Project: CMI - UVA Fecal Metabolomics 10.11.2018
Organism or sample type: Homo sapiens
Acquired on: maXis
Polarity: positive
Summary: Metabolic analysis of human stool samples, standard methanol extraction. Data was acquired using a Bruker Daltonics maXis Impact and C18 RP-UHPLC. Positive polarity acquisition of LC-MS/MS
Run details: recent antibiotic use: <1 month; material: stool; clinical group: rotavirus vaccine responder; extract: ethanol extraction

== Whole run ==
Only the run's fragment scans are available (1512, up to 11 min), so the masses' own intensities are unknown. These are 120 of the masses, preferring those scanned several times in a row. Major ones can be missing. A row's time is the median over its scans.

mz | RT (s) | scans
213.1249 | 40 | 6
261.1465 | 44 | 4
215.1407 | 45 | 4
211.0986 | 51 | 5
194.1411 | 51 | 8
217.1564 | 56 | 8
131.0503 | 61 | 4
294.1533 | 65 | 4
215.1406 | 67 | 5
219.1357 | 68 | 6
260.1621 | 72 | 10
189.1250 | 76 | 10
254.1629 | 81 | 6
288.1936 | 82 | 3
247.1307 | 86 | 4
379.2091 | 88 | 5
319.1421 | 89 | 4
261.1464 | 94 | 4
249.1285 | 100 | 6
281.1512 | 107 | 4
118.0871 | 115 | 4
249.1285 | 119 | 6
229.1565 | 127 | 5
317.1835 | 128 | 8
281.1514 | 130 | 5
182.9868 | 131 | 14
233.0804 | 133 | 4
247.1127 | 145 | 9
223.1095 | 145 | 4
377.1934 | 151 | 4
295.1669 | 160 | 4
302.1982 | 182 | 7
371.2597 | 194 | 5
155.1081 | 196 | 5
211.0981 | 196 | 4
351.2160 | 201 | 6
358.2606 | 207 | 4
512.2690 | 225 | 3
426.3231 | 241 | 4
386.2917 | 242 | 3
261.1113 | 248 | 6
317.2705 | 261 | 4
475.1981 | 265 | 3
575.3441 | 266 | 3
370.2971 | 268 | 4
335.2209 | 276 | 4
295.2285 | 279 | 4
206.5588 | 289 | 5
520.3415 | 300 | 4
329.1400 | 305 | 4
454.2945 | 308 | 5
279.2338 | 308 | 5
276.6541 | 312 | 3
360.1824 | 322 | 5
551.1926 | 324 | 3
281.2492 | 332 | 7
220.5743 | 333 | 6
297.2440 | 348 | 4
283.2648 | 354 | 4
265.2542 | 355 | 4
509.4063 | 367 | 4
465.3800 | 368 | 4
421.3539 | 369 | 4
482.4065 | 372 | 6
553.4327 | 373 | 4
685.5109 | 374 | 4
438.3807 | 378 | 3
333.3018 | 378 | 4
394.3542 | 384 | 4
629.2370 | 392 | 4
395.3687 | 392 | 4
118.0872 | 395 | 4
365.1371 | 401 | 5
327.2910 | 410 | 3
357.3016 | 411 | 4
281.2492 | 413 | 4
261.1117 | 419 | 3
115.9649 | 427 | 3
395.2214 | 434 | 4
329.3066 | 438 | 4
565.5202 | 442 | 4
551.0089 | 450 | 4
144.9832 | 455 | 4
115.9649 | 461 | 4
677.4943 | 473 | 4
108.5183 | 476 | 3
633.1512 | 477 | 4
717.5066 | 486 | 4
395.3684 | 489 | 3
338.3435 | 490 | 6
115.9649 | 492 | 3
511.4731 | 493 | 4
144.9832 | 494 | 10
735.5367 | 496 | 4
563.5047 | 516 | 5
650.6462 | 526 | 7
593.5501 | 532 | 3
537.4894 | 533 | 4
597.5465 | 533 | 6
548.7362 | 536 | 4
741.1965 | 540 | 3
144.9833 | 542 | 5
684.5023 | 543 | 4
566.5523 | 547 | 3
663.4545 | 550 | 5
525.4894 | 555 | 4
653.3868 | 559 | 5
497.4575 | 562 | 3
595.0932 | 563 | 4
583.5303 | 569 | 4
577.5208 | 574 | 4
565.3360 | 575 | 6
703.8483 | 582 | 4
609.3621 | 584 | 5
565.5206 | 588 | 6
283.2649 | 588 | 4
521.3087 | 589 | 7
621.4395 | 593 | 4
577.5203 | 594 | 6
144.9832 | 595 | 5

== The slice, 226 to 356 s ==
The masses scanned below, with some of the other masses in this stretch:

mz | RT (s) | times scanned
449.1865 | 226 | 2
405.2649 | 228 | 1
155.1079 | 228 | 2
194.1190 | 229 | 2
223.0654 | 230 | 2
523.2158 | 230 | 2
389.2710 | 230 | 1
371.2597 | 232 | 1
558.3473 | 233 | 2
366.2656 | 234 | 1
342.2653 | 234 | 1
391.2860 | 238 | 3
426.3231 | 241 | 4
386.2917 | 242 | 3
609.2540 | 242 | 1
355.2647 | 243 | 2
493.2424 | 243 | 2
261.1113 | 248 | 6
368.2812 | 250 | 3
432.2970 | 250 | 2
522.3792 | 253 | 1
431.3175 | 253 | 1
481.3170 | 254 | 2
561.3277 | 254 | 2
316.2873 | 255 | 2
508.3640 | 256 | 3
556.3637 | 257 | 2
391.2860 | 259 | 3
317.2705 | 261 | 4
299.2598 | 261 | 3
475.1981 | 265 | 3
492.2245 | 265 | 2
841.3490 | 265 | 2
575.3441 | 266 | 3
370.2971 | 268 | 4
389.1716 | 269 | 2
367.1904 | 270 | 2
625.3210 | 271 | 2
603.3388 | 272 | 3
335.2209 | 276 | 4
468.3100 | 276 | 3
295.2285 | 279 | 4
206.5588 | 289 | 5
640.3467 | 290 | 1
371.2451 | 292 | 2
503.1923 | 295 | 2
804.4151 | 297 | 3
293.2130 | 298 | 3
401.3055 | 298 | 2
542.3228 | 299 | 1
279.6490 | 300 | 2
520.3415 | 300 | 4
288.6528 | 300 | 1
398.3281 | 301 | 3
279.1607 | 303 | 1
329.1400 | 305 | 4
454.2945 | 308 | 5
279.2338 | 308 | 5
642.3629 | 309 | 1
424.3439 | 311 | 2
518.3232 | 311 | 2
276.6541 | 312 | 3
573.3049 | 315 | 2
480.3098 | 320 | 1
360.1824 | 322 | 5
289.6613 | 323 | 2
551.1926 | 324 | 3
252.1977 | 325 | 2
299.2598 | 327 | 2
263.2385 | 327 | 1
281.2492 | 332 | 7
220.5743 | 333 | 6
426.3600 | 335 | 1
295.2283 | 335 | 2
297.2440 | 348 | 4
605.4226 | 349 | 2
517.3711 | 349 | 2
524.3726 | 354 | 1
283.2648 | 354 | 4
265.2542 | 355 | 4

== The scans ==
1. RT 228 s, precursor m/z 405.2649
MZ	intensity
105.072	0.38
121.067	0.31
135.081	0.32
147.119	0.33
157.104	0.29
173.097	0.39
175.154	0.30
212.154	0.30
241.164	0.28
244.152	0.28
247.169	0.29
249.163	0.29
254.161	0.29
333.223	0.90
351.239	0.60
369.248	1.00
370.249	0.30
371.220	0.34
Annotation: The ion is C24H37O5+.

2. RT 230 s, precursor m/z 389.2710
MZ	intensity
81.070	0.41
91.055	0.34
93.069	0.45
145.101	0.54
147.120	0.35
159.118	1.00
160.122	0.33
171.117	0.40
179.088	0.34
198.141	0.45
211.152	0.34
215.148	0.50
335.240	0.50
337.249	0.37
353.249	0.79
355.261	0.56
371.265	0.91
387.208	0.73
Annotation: Mass differences fit 2 H2O to 353.249, 3 H2O to 335.240. The ion is C24H37O4+.

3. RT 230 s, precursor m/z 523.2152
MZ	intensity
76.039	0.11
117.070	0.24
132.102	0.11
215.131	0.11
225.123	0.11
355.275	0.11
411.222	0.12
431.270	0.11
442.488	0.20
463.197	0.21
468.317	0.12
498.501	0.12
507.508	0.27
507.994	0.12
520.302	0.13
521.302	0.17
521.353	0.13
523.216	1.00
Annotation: Mass differences fit C2H4O2 to 463.197. Ion formula probably C24H36NaO11+. The call may need more than this one scan.

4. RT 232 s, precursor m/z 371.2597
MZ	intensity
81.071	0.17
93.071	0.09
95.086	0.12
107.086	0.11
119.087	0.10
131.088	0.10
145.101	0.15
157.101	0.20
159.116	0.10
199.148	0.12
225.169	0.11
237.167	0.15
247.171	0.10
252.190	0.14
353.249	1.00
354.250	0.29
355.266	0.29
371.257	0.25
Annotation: Likely formula C24H38O5 ([M+H-2H2O]+, ion C24H35O3+). Estimated probability 0.91.

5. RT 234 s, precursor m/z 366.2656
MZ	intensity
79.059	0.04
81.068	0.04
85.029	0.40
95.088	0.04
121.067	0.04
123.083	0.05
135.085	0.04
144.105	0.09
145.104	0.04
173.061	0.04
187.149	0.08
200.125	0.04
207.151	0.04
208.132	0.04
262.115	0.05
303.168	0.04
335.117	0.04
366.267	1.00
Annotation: Fragment formulas: 187.149 C14H19+, 85.029 C4H5O2+. The ion is C21H36NO4+. Estimated probability 0.93.

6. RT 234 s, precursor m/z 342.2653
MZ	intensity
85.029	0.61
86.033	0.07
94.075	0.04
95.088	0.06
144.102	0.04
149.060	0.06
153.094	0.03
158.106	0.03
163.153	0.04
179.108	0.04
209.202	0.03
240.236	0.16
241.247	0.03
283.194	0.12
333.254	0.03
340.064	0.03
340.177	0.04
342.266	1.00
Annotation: Fragments are those of a acylcarnitine. Mass fits CAR 12:1, C19H35NO4, as [M+H]+.

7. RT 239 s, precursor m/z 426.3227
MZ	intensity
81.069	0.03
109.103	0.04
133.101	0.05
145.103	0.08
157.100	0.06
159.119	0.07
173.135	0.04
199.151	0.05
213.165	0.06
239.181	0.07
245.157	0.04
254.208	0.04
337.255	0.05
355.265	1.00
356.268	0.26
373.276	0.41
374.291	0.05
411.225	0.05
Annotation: Fragment formulas: 373.276 C24H37O3+, 355.265 C24H35O2+, 213.165 C16H21+, 145.103 C11H13+. C24H40O5, [M+NH4]+: cholic acid or an isomer (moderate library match). CC(CCC(=O)O)C1CCC2C3C(O)CC4CC(O)CCC4(C)C3CC(O)C12C

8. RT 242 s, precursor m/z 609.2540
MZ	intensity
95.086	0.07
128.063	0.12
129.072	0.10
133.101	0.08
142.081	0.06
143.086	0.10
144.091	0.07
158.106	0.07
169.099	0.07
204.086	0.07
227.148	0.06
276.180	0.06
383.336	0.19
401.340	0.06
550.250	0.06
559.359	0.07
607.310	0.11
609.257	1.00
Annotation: By mass alone: 143.086 C11H11+, 129.072 C10H9+, 95.086 C7H11+.

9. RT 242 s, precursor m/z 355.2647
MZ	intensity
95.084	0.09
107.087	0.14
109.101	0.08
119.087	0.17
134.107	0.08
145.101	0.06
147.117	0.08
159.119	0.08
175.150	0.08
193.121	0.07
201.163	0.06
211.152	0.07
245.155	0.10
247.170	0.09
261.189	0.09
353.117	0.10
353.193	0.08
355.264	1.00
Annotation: The ion is C24H35O2+. May be an in-source fragment. Estimated probability 1.00.

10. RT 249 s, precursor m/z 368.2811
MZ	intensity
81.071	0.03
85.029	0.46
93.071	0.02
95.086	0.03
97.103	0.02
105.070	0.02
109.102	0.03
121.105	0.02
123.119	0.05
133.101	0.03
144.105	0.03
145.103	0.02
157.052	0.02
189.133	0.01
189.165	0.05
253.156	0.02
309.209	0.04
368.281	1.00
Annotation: The ion is C21H38NO4+. Estimated probability 1.00.

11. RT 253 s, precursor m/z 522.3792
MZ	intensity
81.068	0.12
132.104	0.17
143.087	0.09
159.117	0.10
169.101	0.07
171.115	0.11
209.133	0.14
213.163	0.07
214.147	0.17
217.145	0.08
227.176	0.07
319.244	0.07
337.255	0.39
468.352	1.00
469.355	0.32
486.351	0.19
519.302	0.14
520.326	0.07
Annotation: Assigned ions: 468.352 C30H46NO3+, 217.145 C11H21O4+, 214.147 C11H20NO3+, 209.133 C16H17+, 143.087 C11H11+, 132.104 C6H14NO2+. Likely formula C30H51NO6 ([M+H]+, ion C30H52NO6+). Estimated probability 0.80.

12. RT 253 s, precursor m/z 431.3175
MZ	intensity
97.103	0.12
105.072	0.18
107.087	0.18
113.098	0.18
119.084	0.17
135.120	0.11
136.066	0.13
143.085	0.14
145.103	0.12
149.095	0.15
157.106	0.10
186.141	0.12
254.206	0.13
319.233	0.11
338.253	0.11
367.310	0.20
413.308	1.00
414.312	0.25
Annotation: The ion is C27H43O4+. Estimated probability 0.96.

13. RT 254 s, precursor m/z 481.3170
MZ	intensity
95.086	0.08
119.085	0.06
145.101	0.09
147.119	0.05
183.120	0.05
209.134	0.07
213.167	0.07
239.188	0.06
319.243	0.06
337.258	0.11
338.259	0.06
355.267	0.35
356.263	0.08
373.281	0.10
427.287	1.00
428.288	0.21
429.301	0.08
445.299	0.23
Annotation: C27H45O7+ fits the precursor's mass; [M+H]+ of C27H44O7. Structure not assigned.

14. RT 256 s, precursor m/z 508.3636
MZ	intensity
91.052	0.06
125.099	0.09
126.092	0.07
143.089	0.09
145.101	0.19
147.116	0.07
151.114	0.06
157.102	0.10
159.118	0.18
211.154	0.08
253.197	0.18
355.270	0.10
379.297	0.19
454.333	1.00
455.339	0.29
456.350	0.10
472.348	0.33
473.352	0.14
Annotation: Assigned product ions: 472.348 C29H46NO4+, 454.333 C29H44NO3+, 253.197 C19H25+, 159.118 C12H15+, 157.102 C12H13+, 145.101 C11H13+. Likely formula C29H49NO6 ([M+H]+, ion C29H50NO6+). Estimated probability 0.91. Likely class: Steroids and steroid derivatives.
Chance of each structure for C29H49NO6 [M+H]+: CC(CCCC(C)C1CCC2C3C(O)CC4CC(O)CCC4(C)C3CC(O)C12C)C(=O)NCC(=O)O (in silico) (0.07) | CC(CCCC(C)C1C(O)CC2C3C(O)CC4CC(O)CCC4(C)C3CCC21C)C(=O)NCC(=O)O (in silico) (0.03) | something else (0.90)

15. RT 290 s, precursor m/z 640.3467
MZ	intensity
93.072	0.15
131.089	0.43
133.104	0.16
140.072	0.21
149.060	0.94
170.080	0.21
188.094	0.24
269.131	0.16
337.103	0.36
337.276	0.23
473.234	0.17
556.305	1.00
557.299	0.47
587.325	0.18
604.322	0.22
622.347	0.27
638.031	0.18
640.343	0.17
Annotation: Likely formula C29H54NO12P ([M+H]+, ion C29H55NO12P+). This scan alone may not settle the call. Estimated probability 0.86.
Chance of each structure for C29H54NO12P [M+H]+: CCCCCC=CCC=CCCCCCCCC(=O)OCC(O)COP(=O)(O)OCCNCC1(O)OCC(O)C(O)C1O (0.10) | CCCCCC=CCC=CCCCCCCCC(=O)OC(CO)COP(=O)(O)OCCNCC1(O)OCC(O)C(O)C1O (0.10) | something else (0.80)

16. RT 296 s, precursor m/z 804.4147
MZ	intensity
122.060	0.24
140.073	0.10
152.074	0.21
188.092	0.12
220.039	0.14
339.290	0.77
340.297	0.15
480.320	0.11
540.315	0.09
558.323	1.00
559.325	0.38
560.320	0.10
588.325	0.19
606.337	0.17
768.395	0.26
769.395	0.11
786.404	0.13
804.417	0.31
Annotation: Mass differences fit H2O to 786.404, 2 H2O to 768.395. By mass alone: 140.073 C7H10NO2+.

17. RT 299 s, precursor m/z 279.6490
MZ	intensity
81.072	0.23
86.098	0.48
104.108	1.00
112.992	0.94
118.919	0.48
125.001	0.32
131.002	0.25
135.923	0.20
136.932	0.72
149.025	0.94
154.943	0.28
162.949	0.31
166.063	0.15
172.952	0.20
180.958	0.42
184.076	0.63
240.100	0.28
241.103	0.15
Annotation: Unassigned.

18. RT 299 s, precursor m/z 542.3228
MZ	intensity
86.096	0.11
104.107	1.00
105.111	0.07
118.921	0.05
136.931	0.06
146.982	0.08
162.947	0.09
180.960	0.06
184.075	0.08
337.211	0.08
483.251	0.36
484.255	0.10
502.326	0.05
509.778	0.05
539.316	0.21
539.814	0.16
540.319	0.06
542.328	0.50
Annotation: Mass differences fit C3H9N to 483.251. Tentatively the lipid LPC 18:2 (C26H50NO7P, [M+Na]+). Estimated probability 0.69.

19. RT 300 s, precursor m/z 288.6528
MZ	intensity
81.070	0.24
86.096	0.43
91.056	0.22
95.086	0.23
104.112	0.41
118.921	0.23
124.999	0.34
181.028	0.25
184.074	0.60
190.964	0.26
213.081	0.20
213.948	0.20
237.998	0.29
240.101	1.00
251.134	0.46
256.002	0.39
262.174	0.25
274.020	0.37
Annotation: By mass alone: 86.096 C5H12N+, 81.070 C6H9+.

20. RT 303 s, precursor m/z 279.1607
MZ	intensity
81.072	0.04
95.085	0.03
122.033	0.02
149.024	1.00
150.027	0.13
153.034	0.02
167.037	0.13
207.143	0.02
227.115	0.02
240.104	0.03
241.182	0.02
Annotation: Likely formula C16H22O4 ([M+H]+, ion C16H23O4+). Estimated probability 0.90. Likely class: Benzene and substituted derivatives.
Chance of each structure for C16H22O4 [M+H]+: Diisobutyl phthalate, CC(C)COC(=O)c1ccccc1C(=O)OCC(C)C (0.11) | di-sec-butyl phthalate, CCC(C)OC(=O)c1ccccc1C(=O)OC(C)CC (0.05) | Dibutyl phthalate, CCCCOC(=O)c1ccccc1C(=O)OCCCC (0.03) | something else (0.81)

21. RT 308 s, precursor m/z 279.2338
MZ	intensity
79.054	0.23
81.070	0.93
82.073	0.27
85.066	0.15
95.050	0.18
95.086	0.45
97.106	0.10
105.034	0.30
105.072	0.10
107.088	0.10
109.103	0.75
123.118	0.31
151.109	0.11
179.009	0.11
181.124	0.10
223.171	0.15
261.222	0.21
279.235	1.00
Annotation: Assigned ions: 123.118 C9H15+, 109.103 C8H13+, 95.086 C7H11+, 81.070 C6H9+. The ion is C18H31O2+. Estimated probability 0.99.

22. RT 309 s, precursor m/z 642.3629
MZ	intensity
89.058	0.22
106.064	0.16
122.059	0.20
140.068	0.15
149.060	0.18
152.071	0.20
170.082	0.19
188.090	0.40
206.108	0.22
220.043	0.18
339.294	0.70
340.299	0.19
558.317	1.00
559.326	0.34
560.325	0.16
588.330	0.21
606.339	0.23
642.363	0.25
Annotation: No annotation.

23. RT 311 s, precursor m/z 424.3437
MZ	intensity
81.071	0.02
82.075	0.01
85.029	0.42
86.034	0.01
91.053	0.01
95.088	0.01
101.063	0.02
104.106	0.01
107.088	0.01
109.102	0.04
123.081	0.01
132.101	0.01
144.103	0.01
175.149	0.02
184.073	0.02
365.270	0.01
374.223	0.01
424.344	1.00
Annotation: Fragments are those of a acylcarnitine. Mass fits CAR 18:2, C25H45NO4, as [M+H]+.

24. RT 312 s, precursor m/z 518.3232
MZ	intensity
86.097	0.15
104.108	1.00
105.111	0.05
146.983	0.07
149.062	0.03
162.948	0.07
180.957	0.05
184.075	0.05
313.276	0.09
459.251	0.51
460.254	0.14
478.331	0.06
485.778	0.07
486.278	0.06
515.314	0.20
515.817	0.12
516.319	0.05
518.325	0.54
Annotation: [M+Na]+ of C24H50NO7P. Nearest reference: LPC 16:0; the fit is partial. The spectrum gives chain length, not branching or attachment site.

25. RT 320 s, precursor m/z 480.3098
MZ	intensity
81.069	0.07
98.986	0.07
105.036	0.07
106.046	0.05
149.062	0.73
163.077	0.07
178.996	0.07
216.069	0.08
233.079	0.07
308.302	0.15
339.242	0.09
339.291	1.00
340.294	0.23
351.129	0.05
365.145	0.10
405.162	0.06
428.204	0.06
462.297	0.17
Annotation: Assigned ions: 339.291 C21H39O3+, 163.077 C10H11O2+, 98.986 H4O4P+. Fragments are those of a lysophosphatidylethanolamine. Mass fits LPE 18:1, C23H46NO7P, as [M+H]+. Double-bond position and branching are not determined.

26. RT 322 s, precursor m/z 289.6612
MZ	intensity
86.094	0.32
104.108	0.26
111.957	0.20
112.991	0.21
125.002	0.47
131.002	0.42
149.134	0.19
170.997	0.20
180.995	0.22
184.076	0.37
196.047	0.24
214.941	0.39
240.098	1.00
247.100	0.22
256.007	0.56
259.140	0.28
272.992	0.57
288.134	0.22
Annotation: Unknown.

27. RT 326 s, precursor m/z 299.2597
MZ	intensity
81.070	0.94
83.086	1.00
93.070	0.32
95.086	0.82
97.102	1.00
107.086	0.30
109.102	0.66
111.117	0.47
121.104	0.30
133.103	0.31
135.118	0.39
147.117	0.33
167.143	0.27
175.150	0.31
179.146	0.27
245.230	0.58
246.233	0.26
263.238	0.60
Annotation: Level 3: related to FA 18:2, with +H2O (+18.0106 Da). Ion formula C18H35O3+. Suggests water added: a hydrated form, or a less dehydrated ion of the same compound. The link is tentative.

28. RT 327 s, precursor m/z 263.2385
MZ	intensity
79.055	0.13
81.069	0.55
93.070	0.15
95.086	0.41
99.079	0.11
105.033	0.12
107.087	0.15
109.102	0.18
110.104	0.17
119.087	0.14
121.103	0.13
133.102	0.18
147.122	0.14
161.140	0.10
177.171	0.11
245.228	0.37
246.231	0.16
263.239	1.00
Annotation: The ion is C18H31O+. Estimated probability 1.00.

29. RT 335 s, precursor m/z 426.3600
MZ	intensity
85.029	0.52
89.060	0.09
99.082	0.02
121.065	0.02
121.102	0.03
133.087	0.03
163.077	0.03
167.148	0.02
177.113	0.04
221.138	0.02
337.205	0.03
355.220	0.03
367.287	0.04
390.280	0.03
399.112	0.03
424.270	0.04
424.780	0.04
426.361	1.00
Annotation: The ion is C25H48NO4+. Estimated probability 0.95.

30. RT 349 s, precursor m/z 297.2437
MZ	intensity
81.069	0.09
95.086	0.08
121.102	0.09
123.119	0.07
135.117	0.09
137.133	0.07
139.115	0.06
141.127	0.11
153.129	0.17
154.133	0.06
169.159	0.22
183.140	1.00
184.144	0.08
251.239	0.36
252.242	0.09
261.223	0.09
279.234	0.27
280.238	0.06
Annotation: Peaks explained: 279.234 C18H31O2+, 261.223 C18H29O+, 251.239 C17H31O+, 183.140 C11H19O2+, 169.159 C11H21O+, 153.129 C10H17O+. The ion is C18H33O3+. Estimated probability 1.00.

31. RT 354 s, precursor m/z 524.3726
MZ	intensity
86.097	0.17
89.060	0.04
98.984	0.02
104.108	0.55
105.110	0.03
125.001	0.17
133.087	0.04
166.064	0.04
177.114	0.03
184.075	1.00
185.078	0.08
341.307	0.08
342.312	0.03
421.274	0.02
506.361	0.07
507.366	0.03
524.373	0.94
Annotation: Fragment formulas: 184.075 C5H15NO4P+, 104.108 C5H14NO+, 86.097 C5H12N+. Lipid: LPC 18:0 (C26H54NO7P, [M+H]+).

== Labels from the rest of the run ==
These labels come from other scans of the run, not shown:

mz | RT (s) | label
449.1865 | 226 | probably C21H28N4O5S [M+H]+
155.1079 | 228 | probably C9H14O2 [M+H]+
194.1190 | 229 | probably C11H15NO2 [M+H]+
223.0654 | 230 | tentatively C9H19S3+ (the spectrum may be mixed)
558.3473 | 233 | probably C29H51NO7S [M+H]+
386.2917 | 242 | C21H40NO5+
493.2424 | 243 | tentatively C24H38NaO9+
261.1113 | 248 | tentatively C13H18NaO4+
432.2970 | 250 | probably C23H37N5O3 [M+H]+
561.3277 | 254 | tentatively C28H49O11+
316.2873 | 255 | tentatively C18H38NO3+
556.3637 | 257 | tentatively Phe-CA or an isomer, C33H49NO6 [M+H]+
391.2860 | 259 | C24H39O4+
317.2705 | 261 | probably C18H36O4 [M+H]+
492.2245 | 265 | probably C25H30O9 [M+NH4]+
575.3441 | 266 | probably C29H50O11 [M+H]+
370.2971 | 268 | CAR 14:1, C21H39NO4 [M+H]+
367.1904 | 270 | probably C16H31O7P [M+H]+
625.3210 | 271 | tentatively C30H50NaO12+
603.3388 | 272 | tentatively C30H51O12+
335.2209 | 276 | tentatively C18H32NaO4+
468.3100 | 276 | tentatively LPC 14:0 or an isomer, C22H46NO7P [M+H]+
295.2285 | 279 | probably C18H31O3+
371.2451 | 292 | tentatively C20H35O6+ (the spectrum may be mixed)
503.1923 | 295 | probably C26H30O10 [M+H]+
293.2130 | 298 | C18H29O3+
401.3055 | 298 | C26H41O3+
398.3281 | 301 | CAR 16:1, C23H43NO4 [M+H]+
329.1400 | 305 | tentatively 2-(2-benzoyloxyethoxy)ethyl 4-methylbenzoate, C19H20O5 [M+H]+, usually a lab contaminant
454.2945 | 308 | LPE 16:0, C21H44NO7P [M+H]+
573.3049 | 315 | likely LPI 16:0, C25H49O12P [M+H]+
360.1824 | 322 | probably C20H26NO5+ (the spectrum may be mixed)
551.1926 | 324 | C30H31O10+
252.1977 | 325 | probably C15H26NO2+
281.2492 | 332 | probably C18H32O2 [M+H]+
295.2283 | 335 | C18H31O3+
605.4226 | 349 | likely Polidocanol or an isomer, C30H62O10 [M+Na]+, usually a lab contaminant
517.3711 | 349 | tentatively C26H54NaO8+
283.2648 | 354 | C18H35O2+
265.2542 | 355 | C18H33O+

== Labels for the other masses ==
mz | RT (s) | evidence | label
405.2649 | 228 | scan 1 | probably C24H37O5+
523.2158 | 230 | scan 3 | tentatively C24H36NaO11+
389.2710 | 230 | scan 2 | probably C24H37O4+
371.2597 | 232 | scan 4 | probably C24H38O5 [M+H-2H2O]+
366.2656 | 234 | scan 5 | C21H36NO4+
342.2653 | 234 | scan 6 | CAR 12:1, C19H35NO4 [M+H]+
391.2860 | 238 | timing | probably [M+H-H2O]+ of the molecule that gives 426.3231 (tentatively cholic acid or an isomer)
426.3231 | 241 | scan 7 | tentatively cholic acid or an isomer, C24H40O5 [M+NH4]+
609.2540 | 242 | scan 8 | not assigned
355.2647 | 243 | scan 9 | C24H35O2+
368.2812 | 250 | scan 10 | C21H38NO4+
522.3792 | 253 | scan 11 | probably C30H51NO6 [M+H]+
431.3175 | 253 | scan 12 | C27H43O4+
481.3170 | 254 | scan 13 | probably C27H44O7 [M+H]+
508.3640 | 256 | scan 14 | probably C29H49NO6 [M+H]+
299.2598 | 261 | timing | probably [M+H-H2O]+ of the molecule that gives 317.2705 (C18H36O4)
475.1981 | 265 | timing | probably [M+H]+ of the molecule that gives 492.2245 (C25H30O9)
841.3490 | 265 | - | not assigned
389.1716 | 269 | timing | probably [M+Na]+ of the molecule that gives 367.1904 (C16H31O7P)
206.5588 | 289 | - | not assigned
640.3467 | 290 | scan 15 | probably C29H54NO12P [M+H]+
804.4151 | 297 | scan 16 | not assigned
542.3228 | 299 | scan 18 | tentatively LPC 18:2, C26H50NO7P [M+Na]+
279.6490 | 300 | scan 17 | not assigned
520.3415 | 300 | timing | probably [M+H]+ of the molecule that gives 542.3228 (tentatively LPC 18:2)
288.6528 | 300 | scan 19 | not assigned
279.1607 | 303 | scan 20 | probably C16H22O4 [M+H]+
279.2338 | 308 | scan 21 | C18H31O2+
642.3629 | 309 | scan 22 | not assigned
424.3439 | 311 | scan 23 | CAR 18:2, C25H45NO4 [M+H]+
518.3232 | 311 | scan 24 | tentatively LPC 16:0 or an isomer, C24H50NO7P [M+Na]+
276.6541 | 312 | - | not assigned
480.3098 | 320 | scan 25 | LPE 18:1, C23H46NO7P [M+H]+
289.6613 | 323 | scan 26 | not assigned
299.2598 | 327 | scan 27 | C18H35O3+
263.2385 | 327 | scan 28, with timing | probably [M+H-H2O]+ of the molecule that gives 281.2492 (C18H32O2)
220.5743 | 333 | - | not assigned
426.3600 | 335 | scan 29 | C25H48NO4+
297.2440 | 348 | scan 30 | C18H33O3+
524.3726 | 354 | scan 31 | LPC 18:0, C26H54NO7P [M+H]+

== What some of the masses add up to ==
- At 241 s, 2 masses probably come from one molecule, tentatively cholic acid or an isomer (C24H40O5): 426.3231 [M+NH4]+ and 391.2860 [M+H-H2O]+.
- At 261 s, 2 masses probably come from one molecule, C18H36O4: 317.2705 [M+H]+ and 299.2598 [M+H-H2O]+.
- At 265 s, 2 masses probably come from one molecule, C25H30O9: 492.2245 [M+NH4]+ and 475.1981 [M+H]+.
- At 270 s, 2 masses probably come from one molecule, C16H31O7P: 367.1904 [M+H]+ and 389.1716 [M+Na]+.
- At 299 s, 2 masses probably come from one molecule, tentatively LPC 18:2 (C26H50NO7P): 542.3228 [M+Na]+ and 520.3415 [M+H]+.
- At 332 s, 2 masses probably come from one molecule, C18H32O2: 281.2492 [M+H]+ and 263.2385 [M+H-H2O]+.